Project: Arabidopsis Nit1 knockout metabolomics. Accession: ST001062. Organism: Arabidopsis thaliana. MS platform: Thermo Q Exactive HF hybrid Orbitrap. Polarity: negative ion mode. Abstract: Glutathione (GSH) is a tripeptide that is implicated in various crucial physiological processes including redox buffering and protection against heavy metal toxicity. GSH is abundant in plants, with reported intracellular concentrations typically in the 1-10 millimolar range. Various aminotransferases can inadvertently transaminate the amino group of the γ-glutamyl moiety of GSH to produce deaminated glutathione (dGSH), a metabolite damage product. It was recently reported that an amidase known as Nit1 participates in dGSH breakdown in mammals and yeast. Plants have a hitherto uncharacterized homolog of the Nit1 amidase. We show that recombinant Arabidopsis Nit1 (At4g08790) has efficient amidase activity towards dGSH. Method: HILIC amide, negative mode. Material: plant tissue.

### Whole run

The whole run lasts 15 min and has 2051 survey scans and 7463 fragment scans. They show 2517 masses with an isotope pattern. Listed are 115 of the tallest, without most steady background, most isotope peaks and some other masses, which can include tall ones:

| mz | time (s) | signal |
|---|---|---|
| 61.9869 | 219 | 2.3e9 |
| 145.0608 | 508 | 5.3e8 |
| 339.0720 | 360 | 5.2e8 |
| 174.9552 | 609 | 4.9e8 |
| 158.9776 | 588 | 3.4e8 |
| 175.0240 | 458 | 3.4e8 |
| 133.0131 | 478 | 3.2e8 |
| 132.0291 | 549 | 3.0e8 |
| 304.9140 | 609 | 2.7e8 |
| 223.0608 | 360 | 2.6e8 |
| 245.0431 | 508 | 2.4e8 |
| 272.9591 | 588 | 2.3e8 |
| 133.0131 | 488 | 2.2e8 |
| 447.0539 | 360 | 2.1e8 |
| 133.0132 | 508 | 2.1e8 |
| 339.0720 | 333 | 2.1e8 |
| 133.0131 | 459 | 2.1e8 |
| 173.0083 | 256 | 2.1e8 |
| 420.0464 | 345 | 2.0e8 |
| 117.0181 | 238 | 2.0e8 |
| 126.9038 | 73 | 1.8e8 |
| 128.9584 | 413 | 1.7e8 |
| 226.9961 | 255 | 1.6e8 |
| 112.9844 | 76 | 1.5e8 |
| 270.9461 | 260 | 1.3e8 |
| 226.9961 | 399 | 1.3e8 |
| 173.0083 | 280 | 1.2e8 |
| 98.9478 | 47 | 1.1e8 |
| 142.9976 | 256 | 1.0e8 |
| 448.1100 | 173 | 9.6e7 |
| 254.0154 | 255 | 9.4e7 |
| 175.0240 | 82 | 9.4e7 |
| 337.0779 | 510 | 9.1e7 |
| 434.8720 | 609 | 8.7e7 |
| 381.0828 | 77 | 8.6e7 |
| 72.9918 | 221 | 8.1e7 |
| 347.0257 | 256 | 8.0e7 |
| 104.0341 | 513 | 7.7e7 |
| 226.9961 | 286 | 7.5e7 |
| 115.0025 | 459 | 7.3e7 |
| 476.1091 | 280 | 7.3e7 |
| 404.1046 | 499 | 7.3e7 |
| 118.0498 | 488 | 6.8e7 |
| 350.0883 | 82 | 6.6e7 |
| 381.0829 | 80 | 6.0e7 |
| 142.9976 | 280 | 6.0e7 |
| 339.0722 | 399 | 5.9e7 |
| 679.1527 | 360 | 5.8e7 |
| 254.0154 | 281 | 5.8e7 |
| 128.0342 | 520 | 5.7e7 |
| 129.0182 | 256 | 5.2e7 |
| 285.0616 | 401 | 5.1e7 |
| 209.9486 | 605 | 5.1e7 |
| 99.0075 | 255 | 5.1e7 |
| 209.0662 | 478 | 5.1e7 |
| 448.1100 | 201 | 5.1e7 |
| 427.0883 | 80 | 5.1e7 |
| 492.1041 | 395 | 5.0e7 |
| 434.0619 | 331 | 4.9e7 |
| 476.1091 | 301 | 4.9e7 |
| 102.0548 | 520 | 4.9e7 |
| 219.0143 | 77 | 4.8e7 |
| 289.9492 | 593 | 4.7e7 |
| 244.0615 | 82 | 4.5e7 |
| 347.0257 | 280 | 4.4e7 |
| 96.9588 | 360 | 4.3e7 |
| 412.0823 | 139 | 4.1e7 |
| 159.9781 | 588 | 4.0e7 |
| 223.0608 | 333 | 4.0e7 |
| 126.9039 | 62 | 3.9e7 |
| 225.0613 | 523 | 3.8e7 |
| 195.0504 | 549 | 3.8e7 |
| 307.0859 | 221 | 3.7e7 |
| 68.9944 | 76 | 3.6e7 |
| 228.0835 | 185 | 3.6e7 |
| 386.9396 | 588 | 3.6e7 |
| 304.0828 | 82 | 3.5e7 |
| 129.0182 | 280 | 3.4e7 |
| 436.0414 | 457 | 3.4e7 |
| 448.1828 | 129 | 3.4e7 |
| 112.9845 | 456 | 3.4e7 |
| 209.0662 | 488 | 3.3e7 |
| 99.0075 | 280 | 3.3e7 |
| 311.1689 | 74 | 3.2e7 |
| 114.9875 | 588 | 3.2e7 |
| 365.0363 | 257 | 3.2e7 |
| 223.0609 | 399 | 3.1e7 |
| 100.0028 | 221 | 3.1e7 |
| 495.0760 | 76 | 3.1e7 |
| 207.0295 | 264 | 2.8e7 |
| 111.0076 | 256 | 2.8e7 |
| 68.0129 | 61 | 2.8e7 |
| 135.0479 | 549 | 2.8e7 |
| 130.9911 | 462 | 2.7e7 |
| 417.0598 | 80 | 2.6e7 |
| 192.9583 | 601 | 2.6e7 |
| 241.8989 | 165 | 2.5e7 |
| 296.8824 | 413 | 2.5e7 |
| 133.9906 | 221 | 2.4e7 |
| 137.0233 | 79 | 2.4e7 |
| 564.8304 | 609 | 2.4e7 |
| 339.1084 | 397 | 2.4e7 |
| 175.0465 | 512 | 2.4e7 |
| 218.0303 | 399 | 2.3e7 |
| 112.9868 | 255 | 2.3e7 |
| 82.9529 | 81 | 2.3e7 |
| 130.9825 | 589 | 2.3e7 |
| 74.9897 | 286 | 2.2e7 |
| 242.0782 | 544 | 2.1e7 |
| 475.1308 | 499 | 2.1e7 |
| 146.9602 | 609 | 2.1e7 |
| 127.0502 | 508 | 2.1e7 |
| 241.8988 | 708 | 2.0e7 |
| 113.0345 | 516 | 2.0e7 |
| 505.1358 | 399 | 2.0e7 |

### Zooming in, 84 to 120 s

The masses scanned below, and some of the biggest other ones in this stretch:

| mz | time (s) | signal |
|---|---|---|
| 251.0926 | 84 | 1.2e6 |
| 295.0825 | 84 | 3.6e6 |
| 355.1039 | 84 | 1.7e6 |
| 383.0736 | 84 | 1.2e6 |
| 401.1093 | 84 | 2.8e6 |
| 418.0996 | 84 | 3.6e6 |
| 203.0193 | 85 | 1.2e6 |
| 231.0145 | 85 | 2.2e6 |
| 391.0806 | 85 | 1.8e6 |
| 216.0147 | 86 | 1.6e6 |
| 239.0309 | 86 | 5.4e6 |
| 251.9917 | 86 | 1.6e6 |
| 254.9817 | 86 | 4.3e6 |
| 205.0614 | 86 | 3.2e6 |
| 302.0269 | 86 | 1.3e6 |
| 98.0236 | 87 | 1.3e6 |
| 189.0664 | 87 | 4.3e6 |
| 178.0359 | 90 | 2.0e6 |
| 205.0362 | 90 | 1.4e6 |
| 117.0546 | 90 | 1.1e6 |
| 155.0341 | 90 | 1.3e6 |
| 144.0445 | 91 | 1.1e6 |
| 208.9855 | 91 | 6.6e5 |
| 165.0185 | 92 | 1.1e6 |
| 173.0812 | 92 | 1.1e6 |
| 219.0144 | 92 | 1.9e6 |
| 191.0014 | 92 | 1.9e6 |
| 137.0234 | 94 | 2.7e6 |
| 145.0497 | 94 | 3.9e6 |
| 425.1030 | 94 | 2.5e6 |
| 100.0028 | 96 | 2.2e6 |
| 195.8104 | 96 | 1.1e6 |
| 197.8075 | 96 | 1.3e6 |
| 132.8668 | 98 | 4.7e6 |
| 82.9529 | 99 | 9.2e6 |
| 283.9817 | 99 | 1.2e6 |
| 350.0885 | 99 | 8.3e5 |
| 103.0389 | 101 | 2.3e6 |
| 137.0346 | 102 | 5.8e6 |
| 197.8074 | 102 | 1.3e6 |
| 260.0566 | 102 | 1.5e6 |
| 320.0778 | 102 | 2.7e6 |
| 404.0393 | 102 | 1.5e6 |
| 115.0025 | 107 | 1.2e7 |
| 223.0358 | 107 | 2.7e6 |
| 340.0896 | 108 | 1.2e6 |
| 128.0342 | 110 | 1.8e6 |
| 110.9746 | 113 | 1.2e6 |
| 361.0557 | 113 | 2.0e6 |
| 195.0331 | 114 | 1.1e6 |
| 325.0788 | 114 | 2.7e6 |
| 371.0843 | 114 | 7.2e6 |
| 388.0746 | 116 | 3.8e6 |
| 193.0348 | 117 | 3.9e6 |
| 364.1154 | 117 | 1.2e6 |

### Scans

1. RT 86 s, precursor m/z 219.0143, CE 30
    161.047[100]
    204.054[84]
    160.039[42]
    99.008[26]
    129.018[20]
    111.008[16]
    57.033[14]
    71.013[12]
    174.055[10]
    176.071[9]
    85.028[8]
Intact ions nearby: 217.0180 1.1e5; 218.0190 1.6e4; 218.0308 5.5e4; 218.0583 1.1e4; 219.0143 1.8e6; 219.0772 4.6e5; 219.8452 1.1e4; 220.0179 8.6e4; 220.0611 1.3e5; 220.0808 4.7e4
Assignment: The ion is C7H7O8-. A better scan would help confirm this. Much of the strong signal is not assigned to this ion.

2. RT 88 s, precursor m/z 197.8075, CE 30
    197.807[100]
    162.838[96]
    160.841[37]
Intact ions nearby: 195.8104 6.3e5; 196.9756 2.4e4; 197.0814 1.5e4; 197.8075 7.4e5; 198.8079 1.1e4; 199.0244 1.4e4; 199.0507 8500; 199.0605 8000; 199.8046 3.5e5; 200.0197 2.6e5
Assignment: Reads as inorganic or metal-containing ion. A better scan would help confirm this.

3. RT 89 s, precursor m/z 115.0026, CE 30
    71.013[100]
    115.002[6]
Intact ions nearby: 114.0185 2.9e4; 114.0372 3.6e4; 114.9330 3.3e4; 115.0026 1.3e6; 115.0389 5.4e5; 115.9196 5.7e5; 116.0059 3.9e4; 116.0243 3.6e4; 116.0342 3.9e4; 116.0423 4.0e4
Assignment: Tentatively Fumaric acid, O=C(O)C=CC(=O)O (C4H4O4, [M-H]-). A better scan would help confirm this.
Peak formulas, by exact mass: 71.013 C3H3O2- (loss of CO2); 115.002 C4H3O4- (precursor)
Structure candidates for C4H4O4 [M-H]-, most likely first: Fumaric acid, O=C(O)C=CC(=O)O: 62%; something else: 38%

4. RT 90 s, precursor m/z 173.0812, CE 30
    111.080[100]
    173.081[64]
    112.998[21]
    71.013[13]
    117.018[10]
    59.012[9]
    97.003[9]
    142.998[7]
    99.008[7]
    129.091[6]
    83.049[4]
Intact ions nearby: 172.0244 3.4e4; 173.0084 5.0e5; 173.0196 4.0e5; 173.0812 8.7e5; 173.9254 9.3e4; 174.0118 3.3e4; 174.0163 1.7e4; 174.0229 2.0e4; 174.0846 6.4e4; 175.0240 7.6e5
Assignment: C8H13O4-; most likely C8H14O4 as [M-H]-. No structure assigned. The spectrum may be mixed.
Peak formulas, by exact mass: 59.012 C2H3O2- (loss of C6H10O2); 71.013 C3H3O2- (loss of C5H10O2); 83.049 C5H7O- (loss of C3H6O3); 99.008 C4H3O3- (loss of C4H10O); 111.080 C7H11O- (loss of CH2O3); 117.018 C4H5O4- (loss of C4H8); 129.091 C7H13O2- (loss of CO2); 173.081 C8H13O4- (precursor)
Structure candidates for C8H14O4 [M-H]-, most likely first: Suberic acid, O=C(O)CCCCCCC(=O)O: 22%; 2,4-dimethyladipic acid, CC(CC(=O)O)CC(C)C(=O)O: 7%; something else: 71%

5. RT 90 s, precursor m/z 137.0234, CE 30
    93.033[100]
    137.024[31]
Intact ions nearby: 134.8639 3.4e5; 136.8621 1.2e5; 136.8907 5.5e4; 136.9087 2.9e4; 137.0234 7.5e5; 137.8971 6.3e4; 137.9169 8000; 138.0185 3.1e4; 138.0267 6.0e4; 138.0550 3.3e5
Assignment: Best ion formula, uncertain: C7H5O3-.
Peak formulas, by exact mass: 93.033 C6H5O- (loss of CO2); 137.024 C7H5O3- (precursor)
Structure candidates for C7H6O3 [M-H]-, most likely first: Salicylic acid, O=C(O)c1ccccc1O: 32%; something else: 68%

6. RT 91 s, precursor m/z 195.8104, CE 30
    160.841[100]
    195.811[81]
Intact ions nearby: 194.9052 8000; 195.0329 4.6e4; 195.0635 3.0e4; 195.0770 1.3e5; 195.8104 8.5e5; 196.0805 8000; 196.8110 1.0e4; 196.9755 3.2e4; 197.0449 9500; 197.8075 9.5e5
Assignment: Reads as inorganic or metal-containing ion.

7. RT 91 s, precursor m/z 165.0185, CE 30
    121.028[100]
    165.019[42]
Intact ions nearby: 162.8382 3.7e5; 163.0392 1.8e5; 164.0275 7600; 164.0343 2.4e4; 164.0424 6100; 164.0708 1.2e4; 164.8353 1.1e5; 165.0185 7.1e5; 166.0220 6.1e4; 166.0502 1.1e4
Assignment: C8H5O4-; most likely C8H6O4 as [M-H]-. No structure assigned. A better scan would help confirm this.
Peak formulas, by exact mass: 121.028 C7H5O2- (loss of CO2); 165.019 C8H5O4- (precursor)

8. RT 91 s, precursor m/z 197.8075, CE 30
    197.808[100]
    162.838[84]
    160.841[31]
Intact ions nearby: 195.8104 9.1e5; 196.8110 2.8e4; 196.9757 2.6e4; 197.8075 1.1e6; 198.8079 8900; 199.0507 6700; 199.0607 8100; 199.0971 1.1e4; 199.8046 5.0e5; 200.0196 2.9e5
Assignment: Reads as inorganic or metal-containing ion. A better scan would help confirm this.

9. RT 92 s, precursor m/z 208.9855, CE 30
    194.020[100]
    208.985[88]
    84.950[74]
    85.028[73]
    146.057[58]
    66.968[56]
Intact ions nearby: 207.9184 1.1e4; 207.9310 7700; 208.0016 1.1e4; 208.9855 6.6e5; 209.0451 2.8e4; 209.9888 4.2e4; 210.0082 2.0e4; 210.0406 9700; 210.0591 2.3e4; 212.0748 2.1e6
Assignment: The ion is C6H6ClO6-. A better scan would help confirm this.

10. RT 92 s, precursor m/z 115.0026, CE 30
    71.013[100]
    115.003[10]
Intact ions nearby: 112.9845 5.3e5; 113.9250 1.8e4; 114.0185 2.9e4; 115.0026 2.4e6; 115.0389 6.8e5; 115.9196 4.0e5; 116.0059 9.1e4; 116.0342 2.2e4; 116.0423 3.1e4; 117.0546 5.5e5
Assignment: C4H3O4-; most likely C4H4O4 as [M-H]-. No structure assigned. A better scan would help confirm this.
Peak formulas, by exact mass: 71.013 C3H3O2- (loss of CO2); 115.003 C4H3O4- (precursor)

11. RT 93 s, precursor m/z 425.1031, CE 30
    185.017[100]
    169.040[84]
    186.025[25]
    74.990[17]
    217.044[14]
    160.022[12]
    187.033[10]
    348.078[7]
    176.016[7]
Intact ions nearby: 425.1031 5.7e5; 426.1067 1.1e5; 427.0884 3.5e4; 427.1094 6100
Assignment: Candidate ion formulas, none certain: C18H21N2O8S-, score 0.36. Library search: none.

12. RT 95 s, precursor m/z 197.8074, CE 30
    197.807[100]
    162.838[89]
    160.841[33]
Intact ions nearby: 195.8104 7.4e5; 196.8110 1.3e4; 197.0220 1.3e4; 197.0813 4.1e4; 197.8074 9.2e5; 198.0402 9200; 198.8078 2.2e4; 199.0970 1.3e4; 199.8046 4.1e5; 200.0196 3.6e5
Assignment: Reads as inorganic or metal-containing ion. A better scan would help confirm this.

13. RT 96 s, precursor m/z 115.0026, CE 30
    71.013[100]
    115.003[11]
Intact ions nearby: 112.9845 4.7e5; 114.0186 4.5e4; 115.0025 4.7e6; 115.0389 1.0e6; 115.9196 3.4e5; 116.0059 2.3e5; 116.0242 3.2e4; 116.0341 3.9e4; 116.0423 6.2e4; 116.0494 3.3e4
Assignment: C4H3O4-; most likely C4H4O4 as [M-H]-. No structure assigned. A better scan would help confirm this.
Peak formulas, by exact mass: 71.013 C3H3O2- (loss of CO2); 115.003 C4H3O4- (precursor)

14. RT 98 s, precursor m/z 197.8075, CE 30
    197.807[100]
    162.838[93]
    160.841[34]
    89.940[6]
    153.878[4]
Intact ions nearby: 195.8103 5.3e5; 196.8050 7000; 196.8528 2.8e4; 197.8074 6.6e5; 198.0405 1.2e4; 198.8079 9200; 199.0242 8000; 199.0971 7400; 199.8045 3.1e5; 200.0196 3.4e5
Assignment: Reads as inorganic or metal-containing ion.

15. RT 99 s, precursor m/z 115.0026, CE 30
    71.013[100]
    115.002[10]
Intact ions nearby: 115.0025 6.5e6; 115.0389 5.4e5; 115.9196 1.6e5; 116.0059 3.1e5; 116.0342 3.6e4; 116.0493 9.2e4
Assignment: C4H3O4-; most likely C4H4O4 as [M-H]-. No structure assigned. A better scan would help confirm this.
Peak formulas, by exact mass: 71.013 C3H3O2- (loss of CO2); 115.002 C4H3O4- (precursor)
Structure candidates for C4H4O4 [M-H]-, most likely first: Fumaric acid, O=C(O)C=CC(=O)O: 33%; something else: 67%

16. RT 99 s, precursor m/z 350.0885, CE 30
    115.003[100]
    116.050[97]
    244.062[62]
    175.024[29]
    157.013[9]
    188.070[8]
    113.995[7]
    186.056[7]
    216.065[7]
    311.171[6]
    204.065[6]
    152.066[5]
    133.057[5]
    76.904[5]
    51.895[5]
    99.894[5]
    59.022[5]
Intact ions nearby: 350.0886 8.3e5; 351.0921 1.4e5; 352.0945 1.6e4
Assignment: Best ion formula, uncertain: C16H16NO8-.
Peak formulas, by exact mass: 115.003 C4H3O4-; 116.050 C8H6N-; 157.013 C6H5O5- (loss of C10H11NO3); 175.024 C6H7O6- (loss of C10H9NO2); 186.056 C11H8NO2- (loss of C5H8O6); 188.070 C11H10NO2- (loss of C5H6O6); 204.065 C11H10NO3- (loss of C5H6O5); 216.065 C12H10NO3- (loss of C4H6O5)

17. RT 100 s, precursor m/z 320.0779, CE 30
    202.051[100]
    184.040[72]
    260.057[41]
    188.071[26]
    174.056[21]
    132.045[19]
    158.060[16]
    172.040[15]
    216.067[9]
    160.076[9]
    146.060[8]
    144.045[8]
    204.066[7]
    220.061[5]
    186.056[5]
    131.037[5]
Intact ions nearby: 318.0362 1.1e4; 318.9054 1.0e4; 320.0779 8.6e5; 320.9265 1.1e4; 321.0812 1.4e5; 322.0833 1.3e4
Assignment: Best ion formula, uncertain: C15H14NO7-.
Peak formulas, by exact mass: 132.045 C8H6NO- (loss of C7H8O6); 144.045 C9H6NO- (loss of C6H8O6); 146.060 C9H8NO- (loss of C6H6O6); 158.060 C10H8NO- (loss of C5H6O6); 160.076 C10H10NO- (loss of C5H4O6); 172.040 C10H6NO2- (loss of C5H8O5); 174.056 C10H8NO2- (loss of C5H6O5); 184.040 C11H6NO2- (loss of C4H8O5); 188.071 C11H10NO2- (loss of C4H4O5); 202.051 C11H8NO3- (loss of C4H6O4); 204.066 C11H10NO3- (loss of C4H4O4)

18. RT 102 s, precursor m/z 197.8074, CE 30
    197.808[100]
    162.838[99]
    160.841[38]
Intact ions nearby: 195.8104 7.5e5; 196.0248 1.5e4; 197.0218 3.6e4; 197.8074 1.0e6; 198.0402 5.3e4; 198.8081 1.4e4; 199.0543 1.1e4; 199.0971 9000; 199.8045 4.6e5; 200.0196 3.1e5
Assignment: Reads as inorganic or metal-containing ion. A better scan would help confirm this.

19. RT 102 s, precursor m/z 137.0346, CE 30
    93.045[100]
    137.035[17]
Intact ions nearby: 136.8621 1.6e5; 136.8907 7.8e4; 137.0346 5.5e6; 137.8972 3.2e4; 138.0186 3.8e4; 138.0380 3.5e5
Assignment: Best ion formula, uncertain: C6H5N2O2-.
Peak formulas, by exact mass: 93.045 C5H5N2- (loss of CO2); 137.035 C6H5N2O2- (precursor)
Structure candidates for C6H6N2O2 [M-H]-, most likely first: 2-aminonicotinic acid, Nc1ncccc1C(=O)O: 31%; something else: 69%

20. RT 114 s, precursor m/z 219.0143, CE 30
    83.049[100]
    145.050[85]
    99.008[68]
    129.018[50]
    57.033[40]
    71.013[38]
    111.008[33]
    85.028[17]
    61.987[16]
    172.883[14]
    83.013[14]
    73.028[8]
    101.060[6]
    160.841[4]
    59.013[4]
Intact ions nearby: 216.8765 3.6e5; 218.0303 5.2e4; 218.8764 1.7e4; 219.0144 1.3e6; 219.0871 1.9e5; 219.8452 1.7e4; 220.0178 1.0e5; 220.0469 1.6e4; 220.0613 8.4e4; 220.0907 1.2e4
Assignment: Best ion formula, uncertain: C7H7O8-.
Peak formulas, by exact mass: 57.033 C3H5O- (loss of C4H2O7); 59.013 C2H3O2- (loss of C5H4O6); 71.013 C3H3O2- (loss of C4H4O6); 73.028 C3H5O2- (loss of C4H2O6); 83.013 C4H3O2- (loss of C3H4O6); 85.028 C4H5O2- (loss of C3H2O6); 99.008 C4H3O3- (loss of C3H4O5); 111.008 C5H3O3- (loss of C2H4O5); 129.018 C5H5O4- (loss of C2H2O4)

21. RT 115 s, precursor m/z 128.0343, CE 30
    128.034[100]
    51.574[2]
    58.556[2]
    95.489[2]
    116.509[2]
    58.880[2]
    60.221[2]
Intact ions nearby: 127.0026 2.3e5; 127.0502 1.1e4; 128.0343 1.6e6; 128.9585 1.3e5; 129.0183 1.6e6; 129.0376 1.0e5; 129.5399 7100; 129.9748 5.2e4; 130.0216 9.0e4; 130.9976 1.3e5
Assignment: Best ion formula, uncertain: C5H6NO3-. A better scan would help confirm this.

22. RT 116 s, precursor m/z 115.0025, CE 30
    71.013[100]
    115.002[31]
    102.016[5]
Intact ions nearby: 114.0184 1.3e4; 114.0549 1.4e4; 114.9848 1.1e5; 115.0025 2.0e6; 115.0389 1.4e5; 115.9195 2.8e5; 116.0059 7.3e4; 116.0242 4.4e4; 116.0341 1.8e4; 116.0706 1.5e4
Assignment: Tentatively Fumaric acid, O=C(O)C=CC(=O)O (C4H4O4, [M-H]-). A better scan would help confirm this.
Peak formulas, by exact mass: 71.013 C3H3O2- (loss of CO2); 115.002 C4H3O4- (precursor)
Structure candidates for C4H4O4 [M-H]-, most likely first: Fumaric acid, O=C(O)C=CC(=O)O: 62%; something else: 38%

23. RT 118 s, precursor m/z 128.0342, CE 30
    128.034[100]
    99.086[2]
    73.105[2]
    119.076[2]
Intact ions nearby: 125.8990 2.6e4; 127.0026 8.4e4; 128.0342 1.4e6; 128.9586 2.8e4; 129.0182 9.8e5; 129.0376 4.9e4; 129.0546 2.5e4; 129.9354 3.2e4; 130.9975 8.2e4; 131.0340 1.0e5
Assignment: The ion is C5H6NO3-. A better scan would help confirm this.

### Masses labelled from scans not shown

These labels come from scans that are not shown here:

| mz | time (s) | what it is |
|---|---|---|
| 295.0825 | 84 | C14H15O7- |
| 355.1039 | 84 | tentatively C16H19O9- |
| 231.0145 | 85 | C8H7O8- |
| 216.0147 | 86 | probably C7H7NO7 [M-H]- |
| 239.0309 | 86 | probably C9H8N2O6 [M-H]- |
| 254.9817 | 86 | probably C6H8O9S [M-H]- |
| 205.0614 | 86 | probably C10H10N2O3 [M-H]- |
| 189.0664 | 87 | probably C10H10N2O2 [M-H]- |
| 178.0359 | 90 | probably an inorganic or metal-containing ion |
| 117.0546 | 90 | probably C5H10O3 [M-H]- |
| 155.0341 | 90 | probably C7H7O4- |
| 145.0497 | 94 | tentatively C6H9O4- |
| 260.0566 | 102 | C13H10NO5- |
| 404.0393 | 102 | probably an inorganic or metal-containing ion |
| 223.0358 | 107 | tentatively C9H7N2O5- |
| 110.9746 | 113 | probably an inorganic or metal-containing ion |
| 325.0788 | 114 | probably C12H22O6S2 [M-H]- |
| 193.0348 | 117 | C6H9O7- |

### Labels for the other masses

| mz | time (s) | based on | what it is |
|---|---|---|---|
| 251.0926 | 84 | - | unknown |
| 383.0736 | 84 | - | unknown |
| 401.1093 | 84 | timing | probably [M+HCOO]- of the molecule that gives 355.1039 (tentatively C16H20O9) |
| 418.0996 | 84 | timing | probably [M+NO3]- of the molecule that gives 355.1039 (tentatively C16H20O9) |
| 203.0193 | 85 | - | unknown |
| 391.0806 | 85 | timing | probably [M+Cl]- of the molecule that gives 355.1039 (tentatively C16H20O9) |
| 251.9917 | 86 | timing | probably [M+Cl]- of the molecule that gives 216.0147 (C7H7NO7) |
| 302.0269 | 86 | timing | probably [M+NO3]- of the molecule that gives 239.0309 (C9H8N2O6) |
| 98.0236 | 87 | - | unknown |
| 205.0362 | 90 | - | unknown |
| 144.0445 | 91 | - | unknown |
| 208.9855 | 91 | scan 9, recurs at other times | probably C6H6ClO6- (perhaps background, or a peak's tail) |
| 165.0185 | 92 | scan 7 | probably C8H6O4 [M-H]- |
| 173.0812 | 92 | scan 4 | probably C8H14O4 [M-H]- (the spectrum may be mixed) |
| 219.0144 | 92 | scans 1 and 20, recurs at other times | probably C7H7O8- (the spectrum may be mixed) (perhaps background, or a peak's tail) |
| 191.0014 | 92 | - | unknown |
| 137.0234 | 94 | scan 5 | tentatively C7H5O3- |
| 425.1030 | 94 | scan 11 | unknown |
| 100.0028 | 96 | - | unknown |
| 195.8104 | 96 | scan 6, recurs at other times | probably an inorganic or metal-containing ion (perhaps background, or a peak's tail) |
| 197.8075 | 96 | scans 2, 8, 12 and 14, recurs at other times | probably an inorganic or metal-containing ion (perhaps background, or a peak's tail) |
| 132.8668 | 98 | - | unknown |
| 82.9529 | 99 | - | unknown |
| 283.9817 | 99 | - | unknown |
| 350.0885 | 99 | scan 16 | tentatively C16H16NO8- |
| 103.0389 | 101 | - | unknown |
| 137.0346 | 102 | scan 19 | tentatively C6H5N2O2- |
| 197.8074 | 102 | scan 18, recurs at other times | probably an inorganic or metal-containing ion (perhaps background, or a peak's tail) |
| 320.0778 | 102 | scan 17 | tentatively C15H14NO7- |
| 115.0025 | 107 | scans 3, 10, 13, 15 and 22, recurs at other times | tentatively Fumaric acid, C4H4O4 [M-H]- (perhaps background, or a peak's tail) |
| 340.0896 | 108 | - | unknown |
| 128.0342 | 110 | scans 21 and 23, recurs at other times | tentatively C5H6NO3- (perhaps background, or a peak's tail) |
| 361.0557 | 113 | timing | probably [M+Cl]- of the molecule that gives 325.0788 (C12H22O6S2) |
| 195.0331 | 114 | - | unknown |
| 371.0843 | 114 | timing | probably [M+HCOO]- of the molecule that gives 325.0788 (C12H22O6S2) |
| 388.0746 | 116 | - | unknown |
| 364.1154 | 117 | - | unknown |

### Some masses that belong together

- At 84 s, 4 masses probably come from one molecule, C16H20O9: 355.1039 [M-H]-, 401.1093 [M+HCOO]-, 391.0806 [M+Cl]- and 418.0996 [M+NO3]-.
- At 86 s, 2 masses probably come from one molecule, C9H8N2O6: 239.0309 [M-H]- and 302.0269 [M+NO3]-.
- At 86 s, 2 masses probably come from one molecule, C7H7NO7: 216.0147 [M-H]- and 251.9917 [M+Cl]-.
- At 114 s, 3 masses probably come from one molecule, C12H22O6S2: 325.0788 [M-H]-, 371.0843 [M+HCOO]- and 361.0557 [M+Cl]-.